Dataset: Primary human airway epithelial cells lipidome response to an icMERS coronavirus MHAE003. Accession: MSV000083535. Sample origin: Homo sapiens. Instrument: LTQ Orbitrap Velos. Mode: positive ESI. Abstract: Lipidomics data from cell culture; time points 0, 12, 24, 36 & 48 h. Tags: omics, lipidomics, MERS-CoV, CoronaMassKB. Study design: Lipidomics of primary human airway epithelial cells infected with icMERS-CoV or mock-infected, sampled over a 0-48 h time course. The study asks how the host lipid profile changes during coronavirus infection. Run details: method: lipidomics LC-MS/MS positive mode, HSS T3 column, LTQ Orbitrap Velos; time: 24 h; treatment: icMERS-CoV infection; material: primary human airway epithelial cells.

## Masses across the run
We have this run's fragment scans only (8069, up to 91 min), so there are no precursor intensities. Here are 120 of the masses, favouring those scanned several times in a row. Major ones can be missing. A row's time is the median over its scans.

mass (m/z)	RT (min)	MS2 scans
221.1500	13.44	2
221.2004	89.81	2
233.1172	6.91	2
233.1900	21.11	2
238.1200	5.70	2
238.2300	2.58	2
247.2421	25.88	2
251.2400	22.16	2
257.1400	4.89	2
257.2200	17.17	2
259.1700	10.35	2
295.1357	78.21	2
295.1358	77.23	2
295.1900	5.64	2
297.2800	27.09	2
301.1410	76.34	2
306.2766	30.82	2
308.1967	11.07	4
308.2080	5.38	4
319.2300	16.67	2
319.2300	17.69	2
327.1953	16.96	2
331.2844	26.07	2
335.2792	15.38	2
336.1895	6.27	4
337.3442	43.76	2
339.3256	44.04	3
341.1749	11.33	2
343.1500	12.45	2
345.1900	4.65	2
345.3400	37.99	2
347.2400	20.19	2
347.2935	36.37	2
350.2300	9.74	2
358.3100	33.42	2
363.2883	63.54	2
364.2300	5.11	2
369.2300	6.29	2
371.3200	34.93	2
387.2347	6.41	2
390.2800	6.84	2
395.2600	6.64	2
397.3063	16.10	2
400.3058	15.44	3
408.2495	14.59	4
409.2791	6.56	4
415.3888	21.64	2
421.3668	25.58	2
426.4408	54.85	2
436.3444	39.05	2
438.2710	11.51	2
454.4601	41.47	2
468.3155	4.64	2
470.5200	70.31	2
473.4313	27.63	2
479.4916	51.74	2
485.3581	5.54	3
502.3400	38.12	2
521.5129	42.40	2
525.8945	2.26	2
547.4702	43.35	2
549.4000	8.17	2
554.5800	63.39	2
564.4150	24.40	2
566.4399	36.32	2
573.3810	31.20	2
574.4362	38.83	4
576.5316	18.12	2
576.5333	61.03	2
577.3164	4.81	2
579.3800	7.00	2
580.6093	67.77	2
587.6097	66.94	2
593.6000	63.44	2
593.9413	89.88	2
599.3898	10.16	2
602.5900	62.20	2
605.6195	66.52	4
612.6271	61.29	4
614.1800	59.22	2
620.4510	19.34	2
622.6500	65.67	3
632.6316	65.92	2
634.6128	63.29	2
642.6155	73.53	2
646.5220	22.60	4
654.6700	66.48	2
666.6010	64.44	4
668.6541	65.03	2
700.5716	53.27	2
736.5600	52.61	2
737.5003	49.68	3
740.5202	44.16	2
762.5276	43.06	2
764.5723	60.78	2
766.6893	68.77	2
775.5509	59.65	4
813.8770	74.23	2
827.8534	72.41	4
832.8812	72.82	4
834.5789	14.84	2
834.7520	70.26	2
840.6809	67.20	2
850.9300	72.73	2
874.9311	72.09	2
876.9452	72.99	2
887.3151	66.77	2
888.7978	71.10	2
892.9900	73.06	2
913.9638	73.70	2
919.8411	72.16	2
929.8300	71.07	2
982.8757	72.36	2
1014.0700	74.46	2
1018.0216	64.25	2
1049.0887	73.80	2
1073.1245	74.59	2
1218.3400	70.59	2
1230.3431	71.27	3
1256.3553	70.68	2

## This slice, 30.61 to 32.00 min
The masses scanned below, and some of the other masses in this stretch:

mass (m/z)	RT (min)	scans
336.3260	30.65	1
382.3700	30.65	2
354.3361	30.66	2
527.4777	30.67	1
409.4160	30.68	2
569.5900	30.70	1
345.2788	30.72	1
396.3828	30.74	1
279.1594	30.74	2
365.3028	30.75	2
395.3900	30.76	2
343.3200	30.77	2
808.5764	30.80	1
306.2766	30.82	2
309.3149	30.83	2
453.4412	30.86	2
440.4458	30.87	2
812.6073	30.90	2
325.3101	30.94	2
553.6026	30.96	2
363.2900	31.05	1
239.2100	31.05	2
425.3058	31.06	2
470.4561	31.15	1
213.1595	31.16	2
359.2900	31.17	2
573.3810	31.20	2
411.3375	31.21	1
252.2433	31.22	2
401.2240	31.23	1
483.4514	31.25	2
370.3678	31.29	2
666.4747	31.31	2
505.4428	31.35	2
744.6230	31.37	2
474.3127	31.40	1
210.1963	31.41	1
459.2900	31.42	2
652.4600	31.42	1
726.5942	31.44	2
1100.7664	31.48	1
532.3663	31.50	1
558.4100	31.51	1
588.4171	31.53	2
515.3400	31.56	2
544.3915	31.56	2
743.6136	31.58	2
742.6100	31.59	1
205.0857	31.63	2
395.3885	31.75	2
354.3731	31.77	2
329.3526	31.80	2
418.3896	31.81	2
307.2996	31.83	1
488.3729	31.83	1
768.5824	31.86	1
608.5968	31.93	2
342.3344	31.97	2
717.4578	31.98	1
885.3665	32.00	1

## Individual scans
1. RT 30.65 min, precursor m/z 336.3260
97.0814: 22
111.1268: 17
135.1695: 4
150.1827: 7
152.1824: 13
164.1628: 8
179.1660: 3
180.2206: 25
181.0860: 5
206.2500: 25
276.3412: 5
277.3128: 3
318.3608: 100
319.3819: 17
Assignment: Best ion formula, uncertain: C22H42NO+. A better scan would help confirm this. Some main peaks are unassigned, so the spectrum may be mixed.

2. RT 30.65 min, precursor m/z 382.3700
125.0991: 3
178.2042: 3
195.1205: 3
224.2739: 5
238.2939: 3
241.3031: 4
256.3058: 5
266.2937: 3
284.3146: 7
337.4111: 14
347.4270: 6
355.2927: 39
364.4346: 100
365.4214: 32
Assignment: The ion is C24H48NO2+. A better scan would help confirm this. Some main peaks are unassigned, so the spectrum may be mixed.

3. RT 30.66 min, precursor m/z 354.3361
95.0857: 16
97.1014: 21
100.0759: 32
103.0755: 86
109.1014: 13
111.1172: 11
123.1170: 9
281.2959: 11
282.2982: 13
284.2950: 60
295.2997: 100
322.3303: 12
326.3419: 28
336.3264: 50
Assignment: The ion is C22H44NO2+. (p = 0.99).
Peak assignments: 95.0857 C7H11+ | 97.1014 C7H13+ | 100.0759 C5H10NO+ | 103.0755 C5H11O2+ | 109.1014 C8H13+ | 111.1172 C8H15+ | 123.1170 C9H15+ | 284.2950 C18H38NO+ (loss of C4H6O) | 295.2997 C20H39O+ (loss of C2H5NO) | 326.3419 C21H44NO+ (loss of CO) | 336.3264 C22H42NO+ (loss of H2O)

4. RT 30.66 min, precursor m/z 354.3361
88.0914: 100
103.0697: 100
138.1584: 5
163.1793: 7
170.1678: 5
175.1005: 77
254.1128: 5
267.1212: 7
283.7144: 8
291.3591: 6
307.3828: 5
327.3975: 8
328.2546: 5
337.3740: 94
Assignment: The ion is C22H44NO2+. A better scan would help confirm this. Some main peaks are unassigned, so the spectrum may be mixed.

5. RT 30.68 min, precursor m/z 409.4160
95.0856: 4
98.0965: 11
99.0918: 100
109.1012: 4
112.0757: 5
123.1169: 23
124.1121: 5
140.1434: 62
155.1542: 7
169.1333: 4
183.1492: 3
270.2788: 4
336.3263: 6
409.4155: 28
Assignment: Tentative formulas, best first: C26H53N2O+, score 0.22. Small ions: 155.1542 C9H19N2+, 140.1434 C9H18N+, 123.1169 C9H15+, 99.0918 C5H11N2+, 98.0965 C6H12N+.

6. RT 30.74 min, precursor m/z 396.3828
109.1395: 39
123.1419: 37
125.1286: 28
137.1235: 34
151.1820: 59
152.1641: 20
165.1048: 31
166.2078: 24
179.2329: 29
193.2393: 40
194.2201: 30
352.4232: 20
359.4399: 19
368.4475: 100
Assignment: Best ion formula, uncertain: C25H50NO2+. Some main peaks are unassigned, so the spectrum may be mixed.

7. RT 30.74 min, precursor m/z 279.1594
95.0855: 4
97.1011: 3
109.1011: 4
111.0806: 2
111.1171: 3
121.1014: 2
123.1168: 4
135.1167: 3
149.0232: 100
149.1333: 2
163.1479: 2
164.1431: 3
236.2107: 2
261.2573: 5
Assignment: Formula C16H22O4, ion [M+H]+. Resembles Dibutyl phthalate (CCCCOC(=O)c1ccccc1C(=O)OCCCC) but not peak for peak; possibly an isomer. Class: Benzenoids > Benzene and substituted derivatives.
Peak assignments: 95.0855 C7H11+ | 109.1011 C8H13+ | 121.1014 C9H13+ | 123.1168 C9H15+ | 135.1167 C10H15+ | 149.0232 C8H5O3+

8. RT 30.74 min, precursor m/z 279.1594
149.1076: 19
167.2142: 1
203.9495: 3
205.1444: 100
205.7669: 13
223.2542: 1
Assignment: The ion is C16H23O4+. A better scan would help confirm this.

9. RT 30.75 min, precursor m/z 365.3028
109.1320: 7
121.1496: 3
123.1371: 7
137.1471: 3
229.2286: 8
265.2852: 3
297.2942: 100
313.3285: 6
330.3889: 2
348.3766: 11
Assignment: Best ion formula, uncertain: C23H41O3+. A better scan would help confirm this. Some main peaks are unassigned, so the spectrum may be mixed.

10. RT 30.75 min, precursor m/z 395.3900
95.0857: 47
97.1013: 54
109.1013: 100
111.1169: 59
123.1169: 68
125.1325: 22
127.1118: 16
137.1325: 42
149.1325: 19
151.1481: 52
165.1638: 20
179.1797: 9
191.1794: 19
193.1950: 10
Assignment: Ion C26H51O2+, likely [M+H]+ of C26H50O2; structure open. (p = 0.80).
Peak assignments: 95.0857 C7H11+ | 97.1013 C7H13+ | 109.1013 C8H13+ | 111.1169 C8H15+ | 123.1169 C9H15+ | 125.1325 C9H17+ | 127.1118 C8H15O+ | 137.1325 C10H17+ | 149.1325 C11H17+ | 151.1481 C11H19+ | 165.1638 C12H21+ | 179.1797 C13H23+ | 191.1794 C14H23+ | 193.1950 C14H25+

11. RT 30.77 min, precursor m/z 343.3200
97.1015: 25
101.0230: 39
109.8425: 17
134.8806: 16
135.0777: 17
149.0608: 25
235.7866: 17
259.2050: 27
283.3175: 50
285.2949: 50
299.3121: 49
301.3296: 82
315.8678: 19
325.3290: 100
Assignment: Best ion formula, uncertain: C21H43O3+. A better scan would help confirm this.

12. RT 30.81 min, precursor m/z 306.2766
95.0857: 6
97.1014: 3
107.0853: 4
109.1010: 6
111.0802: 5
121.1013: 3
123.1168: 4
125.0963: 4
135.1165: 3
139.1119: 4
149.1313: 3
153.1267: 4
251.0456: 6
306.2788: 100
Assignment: Best ion formula, uncertain: C20H36NO+. (p = 0.69).
Peak assignments: 95.0857 C7H11+ | 97.1014 C7H13+ | 107.0853 C8H11+ | 109.1010 C8H13+ | 111.0802 C7H11O+ | 121.1013 C9H13+ | 123.1168 C9H15+ | 125.0963 C8H13O+ | 135.1165 C10H15+ | 139.1119 C9H15O+ | 149.1313 C11H17+ | 153.1267 C10H17O+ | 306.2788 precursor

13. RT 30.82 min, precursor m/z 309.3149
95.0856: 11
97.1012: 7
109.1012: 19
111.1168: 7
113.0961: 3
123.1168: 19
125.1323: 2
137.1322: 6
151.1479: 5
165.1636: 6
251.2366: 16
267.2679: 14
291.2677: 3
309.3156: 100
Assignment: Best ion formula, uncertain: C21H41O+. (p = 0.73).
Peak assignments: 95.0856 C7H11+ | 97.1012 C7H13+ | 109.1012 C8H13+ | 111.1168 C8H15+ | 113.0961 C7H13O+ | 123.1168 C9H15+ | 125.1323 C9H17+ | 137.1322 C10H17+ | 151.1479 C11H19+ | 165.1636 C12H21+ | 251.2366 C17H31O+ (loss of C4H10) | 267.2679 C18H35O+ (loss of C3H6) | 309.3156 precursor

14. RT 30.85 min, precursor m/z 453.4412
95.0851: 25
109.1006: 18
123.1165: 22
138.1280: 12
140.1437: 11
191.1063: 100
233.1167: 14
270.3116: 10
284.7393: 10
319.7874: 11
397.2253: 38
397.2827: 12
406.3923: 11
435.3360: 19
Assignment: Small ions: 140.1437 C9H18N+, 138.1280 C9H16N+, 123.1165 C9H15+, 109.1006 C8H13+, 95.0851 C7H11+.

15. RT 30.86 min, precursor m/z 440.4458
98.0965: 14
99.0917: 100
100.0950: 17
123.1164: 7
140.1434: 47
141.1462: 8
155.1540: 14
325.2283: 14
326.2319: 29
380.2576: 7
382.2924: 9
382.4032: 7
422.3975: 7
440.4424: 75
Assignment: Best ion formula, uncertain: C28H58NO2+. A better scan would help confirm this.

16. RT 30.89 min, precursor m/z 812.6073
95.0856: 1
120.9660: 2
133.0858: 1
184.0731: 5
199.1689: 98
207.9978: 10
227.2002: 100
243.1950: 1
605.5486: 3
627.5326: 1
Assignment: [M+NH4]+ of C42H82O13; probably CCCCCCCCCCCC(=O)OCCOCCOCCOCCOCCOCCOCCOCCOCCOCCOC(=O)CCCCCCCCC or a near isomer. (p = 0.76).
Peak assignments: 199.1689 C12H23O2+ | 227.2002 C14H27O2+

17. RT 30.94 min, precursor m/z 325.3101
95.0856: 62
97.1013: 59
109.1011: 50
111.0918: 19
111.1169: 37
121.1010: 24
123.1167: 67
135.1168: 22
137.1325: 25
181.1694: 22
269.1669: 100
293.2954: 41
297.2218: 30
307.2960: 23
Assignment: Ion C21H41O2+, likely [M+H]+ of C21H40O2; structure open. (p = 0.84).
Peak assignments: 95.0856 C7H11+ | 97.1013 C7H13+ | 109.1011 C8H13+ | 111.1169 C8H15+ | 121.1010 C9H13+ | 123.1167 C9H15+ | 135.1168 C10H15+ | 137.1325 C10H17+

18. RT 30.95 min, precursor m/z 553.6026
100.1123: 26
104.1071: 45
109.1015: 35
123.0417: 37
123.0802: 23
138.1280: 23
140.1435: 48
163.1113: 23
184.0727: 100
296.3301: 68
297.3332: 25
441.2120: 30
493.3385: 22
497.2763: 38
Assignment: Small ions: 140.1435 C9H18N+, 138.1280 C9H16N+, 109.1015 C8H13+, 104.1071 C5H14NO+, 100.1123 C6H14N+. Commonly read as 104.1071 (choline), though other structures fit.

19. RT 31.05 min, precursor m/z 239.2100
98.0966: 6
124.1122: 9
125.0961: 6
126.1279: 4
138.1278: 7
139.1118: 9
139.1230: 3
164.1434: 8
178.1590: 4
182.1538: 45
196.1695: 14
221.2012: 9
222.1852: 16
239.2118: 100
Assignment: The ion is C14H27N2O+. (p = 0.95).
Peak assignments: 98.0966 C6H12N+ | 124.1122 C8H14N+ | 125.0961 C8H13O+ | 126.1279 C8H16N+ | 138.1278 C9H16N+ | 139.1118 C9H15O+ | 139.1230 C8H15N2+ | 164.1434 C11H18N+ (loss of C3H9NO) | 178.1590 C12H20N+ (loss of C2H7NO) | 182.1538 C11H20NO+ (loss of C3H7N) | 196.1695 C12H22NO+ (loss of C2H5N) | 221.2012 C14H25N2+ (loss of H2O) | 222.1852 C14H24NO+ (loss of NH3) | 239.2118 precursor

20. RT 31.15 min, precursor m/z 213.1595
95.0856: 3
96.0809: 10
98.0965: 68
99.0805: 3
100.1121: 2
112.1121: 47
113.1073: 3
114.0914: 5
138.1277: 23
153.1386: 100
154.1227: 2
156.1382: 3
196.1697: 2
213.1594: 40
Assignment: Ion C11H21N2O2+, likely [M+H]+ of C11H20N2O2; structure open. (p = 0.90).
Peak assignments: 96.0809 C6H10N+ | 98.0965 C6H12N+ | 112.1121 C7H14N+ | 114.0914 C6H12NO+ (loss of C5H9NO) | 138.1277 C9H16N+ (loss of C2H5NO2) | 153.1386 C9H17N2+ (loss of C2H4O2) | 213.1594 precursor

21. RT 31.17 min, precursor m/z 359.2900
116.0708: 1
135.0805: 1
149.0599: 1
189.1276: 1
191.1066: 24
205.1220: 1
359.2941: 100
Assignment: Best ion formula, uncertain: C24H39O2+. (p = 0.68).
Peak assignments: 191.1066 C12H15O2+ | 359.2941 precursor

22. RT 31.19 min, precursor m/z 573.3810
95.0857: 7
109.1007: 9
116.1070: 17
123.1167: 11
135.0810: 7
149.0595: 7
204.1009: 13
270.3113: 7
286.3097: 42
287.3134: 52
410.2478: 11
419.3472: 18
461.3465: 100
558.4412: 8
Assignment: Small ions: 135.0810 C9H11O+, 123.1167 C9H15+, 109.1007 C8H13+, 95.0857 C7H11+.

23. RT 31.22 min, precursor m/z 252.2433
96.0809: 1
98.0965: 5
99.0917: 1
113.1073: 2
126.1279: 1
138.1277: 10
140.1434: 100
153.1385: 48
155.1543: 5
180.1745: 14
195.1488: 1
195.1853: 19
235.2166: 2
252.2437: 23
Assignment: Ion C15H30N3+, likely [M+H]+ of C15H29N3; structure open. (p = 0.98).
Peak assignments: 98.0965 C6H12N+ | 138.1277 C9H16N+ | 140.1434 C9H18N+ | 153.1385 C9H17N2+ (loss of C6H13N) | 155.1543 C9H19N2+ (loss of C6H11N) | 180.1745 C12H22N+ (loss of C3H8N2) | 195.1853 C12H23N2+ (loss of C3H7N) | 252.2437 precursor

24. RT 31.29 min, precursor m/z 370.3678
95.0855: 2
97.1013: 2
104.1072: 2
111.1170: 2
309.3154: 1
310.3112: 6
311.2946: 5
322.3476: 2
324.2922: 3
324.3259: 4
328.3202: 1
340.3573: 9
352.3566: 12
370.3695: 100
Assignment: Best ion formula, uncertain: C23H48NO2+. (p = 0.63).
Peak assignments: 95.0855 C7H11+ | 97.1013 C7H13+ | 104.1072 C5H14NO+ | 111.1170 C8H15+ | 309.3154 C21H41O+ (loss of C2H7NO) | 310.3112 C20H40NO+ (loss of C3H8O) | 311.2946 C20H39O2+ (loss of C3H9N) | 322.3476 C22H44N+ (loss of CH4O2) | 324.3259 C21H42NO+ (loss of C2H6O) | 328.3202 C20H42NO2+ (loss of C3H6) | 340.3573 C22H46NO+ (loss of CH2O) | 352.3566 C23H46NO+ (loss of H2O) | 370.3695 precursor

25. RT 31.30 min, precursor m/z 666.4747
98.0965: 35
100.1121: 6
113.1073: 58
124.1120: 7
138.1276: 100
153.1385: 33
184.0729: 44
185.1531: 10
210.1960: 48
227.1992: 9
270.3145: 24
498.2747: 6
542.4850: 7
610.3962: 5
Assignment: Small ions: 153.1385 C9H17N2+, 138.1276 C9H16N+, 124.1120 C8H14N+, 113.1073 C6H13N2+, 100.1121 C6H14N+, 98.0965 C6H12N+.

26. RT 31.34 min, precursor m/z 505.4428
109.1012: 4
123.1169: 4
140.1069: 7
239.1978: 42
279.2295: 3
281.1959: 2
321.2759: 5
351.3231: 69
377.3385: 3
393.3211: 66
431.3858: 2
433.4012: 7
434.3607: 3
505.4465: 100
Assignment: Small ions: 123.1169 C9H15+, 109.1012 C8H13+.

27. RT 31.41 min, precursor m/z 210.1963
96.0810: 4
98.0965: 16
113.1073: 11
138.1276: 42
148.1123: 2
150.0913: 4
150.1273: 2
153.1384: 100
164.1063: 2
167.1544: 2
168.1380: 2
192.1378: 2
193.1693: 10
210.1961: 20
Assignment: Ion C12H24N3+, likely [M+H]+ of C12H23N3; structure open. (p = 0.85).
Peak assignments: 98.0965 C6H12N+ | 113.1073 C6H13N2+ (loss of C6H11N) | 138.1276 C9H16N+ (loss of C3H8N2) | 153.1384 C9H17N2+ (loss of C3H7N) | 193.1693 C12H21N2+ (loss of NH3) | 210.1961 precursor

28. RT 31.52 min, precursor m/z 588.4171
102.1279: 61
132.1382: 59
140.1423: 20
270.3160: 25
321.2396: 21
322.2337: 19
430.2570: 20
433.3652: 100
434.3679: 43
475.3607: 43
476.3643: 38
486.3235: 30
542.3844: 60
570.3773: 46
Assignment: Small ions: 140.1423 C9H18N+, 132.1382 C7H18NO+, 102.1279 C6H16N+.

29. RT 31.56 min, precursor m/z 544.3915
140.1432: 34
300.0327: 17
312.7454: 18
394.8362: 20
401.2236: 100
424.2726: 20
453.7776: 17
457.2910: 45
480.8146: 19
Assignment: Tentative formulas, best first: C40H50N+, score 0.28. Small ions: 140.1432 C9H18N+.

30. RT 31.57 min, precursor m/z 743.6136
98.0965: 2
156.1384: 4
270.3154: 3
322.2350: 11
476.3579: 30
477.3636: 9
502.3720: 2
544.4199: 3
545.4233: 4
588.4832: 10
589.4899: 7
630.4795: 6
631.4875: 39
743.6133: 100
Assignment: Tentative formulas, best first: C42H83N2O8+, score 0.19.

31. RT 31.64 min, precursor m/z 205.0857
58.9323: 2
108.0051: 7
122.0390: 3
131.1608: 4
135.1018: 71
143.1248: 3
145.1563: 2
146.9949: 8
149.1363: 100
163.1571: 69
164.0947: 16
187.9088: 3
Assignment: The ion is C12H13O3+. A better scan would help confirm this. Some main peaks are unassigned, so the spectrum may be mixed.

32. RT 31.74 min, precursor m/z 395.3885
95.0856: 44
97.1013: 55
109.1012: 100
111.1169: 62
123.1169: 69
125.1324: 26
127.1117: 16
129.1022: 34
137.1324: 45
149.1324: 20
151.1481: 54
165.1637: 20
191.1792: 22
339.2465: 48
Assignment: Best formula C26H50O2 as [M+H]+; not identified further.
Peak assignments: 95.0856 C7H11+ | 97.1013 C7H13+ | 109.1012 C8H13+ | 111.1169 C8H15+ | 123.1169 C9H15+ | 125.1324 C9H17+ | 127.1117 C8H15O+ | 137.1324 C10H17+ | 149.1324 C11H17+ | 151.1481 C11H19+ | 165.1637 C12H21+ | 191.1792 C14H23+

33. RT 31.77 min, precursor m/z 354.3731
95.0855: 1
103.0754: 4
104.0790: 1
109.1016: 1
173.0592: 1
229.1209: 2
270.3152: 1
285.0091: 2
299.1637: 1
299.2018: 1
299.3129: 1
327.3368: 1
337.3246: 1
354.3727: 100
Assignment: Best ion formula, uncertain: C23H48NO+. A better scan would help confirm this.

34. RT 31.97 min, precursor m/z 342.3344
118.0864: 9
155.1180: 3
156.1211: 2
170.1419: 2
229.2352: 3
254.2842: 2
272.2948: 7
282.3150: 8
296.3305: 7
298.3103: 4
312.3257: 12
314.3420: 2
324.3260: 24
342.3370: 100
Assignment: Best ion formula, uncertain: C21H44NO2+. (p = 0.79).
Peak assignments: 118.0864 C5H12NO2+ | 254.2842 C17H36N+ (loss of C4H8O2) | 272.2948 C17H38NO+ (loss of C4H6O) | 282.3150 C19H40N+ (loss of C2H4O2) | 296.3305 C20H42N+ (loss of CH2O2) | 298.3103 C19H40NO+ (loss of C2H4O) | 312.3257 C20H42NO+ (loss of CH2O) | 314.3420 C20H44NO+ (loss of CO) | 324.3260 C21H42NO+ (loss of H2O) | 342.3370 precursor

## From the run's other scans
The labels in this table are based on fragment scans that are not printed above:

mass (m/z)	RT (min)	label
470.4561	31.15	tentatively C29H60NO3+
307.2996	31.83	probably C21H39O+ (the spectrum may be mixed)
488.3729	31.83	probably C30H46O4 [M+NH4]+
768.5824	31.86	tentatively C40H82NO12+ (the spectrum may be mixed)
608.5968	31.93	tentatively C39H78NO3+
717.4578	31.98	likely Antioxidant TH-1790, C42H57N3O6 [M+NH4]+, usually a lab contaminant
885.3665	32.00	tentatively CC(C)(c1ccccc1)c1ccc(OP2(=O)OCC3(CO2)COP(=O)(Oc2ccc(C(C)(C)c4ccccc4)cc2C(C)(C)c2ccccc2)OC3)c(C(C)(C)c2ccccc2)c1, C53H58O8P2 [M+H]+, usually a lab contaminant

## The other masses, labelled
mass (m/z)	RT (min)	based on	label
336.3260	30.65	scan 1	tentatively C22H42NO+ (the spectrum may be mixed)
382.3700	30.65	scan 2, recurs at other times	probably C24H48NO2+ (the spectrum may be mixed) (perhaps background, or a peak's tail)
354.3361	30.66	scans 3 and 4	C22H44NO2+
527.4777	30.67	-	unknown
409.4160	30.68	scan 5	unknown
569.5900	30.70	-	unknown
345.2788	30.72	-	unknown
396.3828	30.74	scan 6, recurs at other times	tentatively C25H50NO2+ (the spectrum may be mixed) (perhaps background, or a peak's tail)
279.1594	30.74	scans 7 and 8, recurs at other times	tentatively Dibutyl phthalate or an isomer, C16H22O4 [M+H]+, usually a lab contaminant (perhaps background, or a peak's tail)
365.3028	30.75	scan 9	tentatively C23H41O3+ (the spectrum may be mixed)
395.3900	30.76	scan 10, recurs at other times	probably C26H50O2 [M+H]+ (perhaps background, or a peak's tail)
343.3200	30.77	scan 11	tentatively C21H43O3+
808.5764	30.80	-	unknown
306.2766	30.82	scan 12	tentatively C20H36NO+
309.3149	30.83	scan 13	tentatively C21H41O+
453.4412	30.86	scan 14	unknown
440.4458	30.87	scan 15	tentatively C28H58NO2+
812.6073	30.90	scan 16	likely CCCCCCCCCCCC(=O)OCCOCCOCCOCCOCCOCCOCCOCCOCCOCCOC(=O)CCCCCCCCC or an isomer, C42H82O13 [M+NH4]+, usually a lab contaminant
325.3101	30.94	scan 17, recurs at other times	probably C21H40O2 [M+H]+ (perhaps background, or a peak's tail)
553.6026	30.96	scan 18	unknown
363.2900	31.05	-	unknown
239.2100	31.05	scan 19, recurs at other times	C14H27N2O+ (perhaps background, or a peak's tail)
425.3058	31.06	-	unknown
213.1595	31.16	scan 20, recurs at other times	probably C11H20N2O2 [M+H]+ (perhaps background, or a peak's tail)
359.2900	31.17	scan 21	tentatively C24H39O2+
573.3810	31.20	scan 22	unknown
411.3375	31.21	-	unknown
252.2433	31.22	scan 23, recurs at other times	probably C15H29N3 [M+H]+ (perhaps background, or a peak's tail)
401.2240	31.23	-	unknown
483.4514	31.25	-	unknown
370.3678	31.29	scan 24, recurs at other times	tentatively C23H48NO2+ (perhaps background, or a peak's tail)
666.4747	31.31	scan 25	unknown
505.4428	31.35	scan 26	unknown
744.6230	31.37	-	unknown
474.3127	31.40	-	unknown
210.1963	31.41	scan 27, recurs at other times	probably C12H23N3 [M+H]+ (perhaps background, or a peak's tail)
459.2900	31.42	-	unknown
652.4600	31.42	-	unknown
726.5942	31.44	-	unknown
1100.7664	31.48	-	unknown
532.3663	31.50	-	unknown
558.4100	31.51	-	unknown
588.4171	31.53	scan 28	unknown
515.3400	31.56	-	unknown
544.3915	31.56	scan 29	unknown
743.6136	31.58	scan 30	unknown
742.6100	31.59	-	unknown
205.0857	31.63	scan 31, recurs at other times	probably C12H13O3+ (the spectrum may be mixed) (perhaps background, or a peak's tail)
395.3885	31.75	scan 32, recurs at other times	probably C26H50O2 [M+H]+ (perhaps background, or a peak's tail)
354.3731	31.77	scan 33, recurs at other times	tentatively C23H48NO+ (perhaps background, or a peak's tail)
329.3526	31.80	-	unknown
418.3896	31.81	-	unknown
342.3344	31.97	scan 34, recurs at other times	tentatively C21H44NO2+ (perhaps background, or a peak's tail)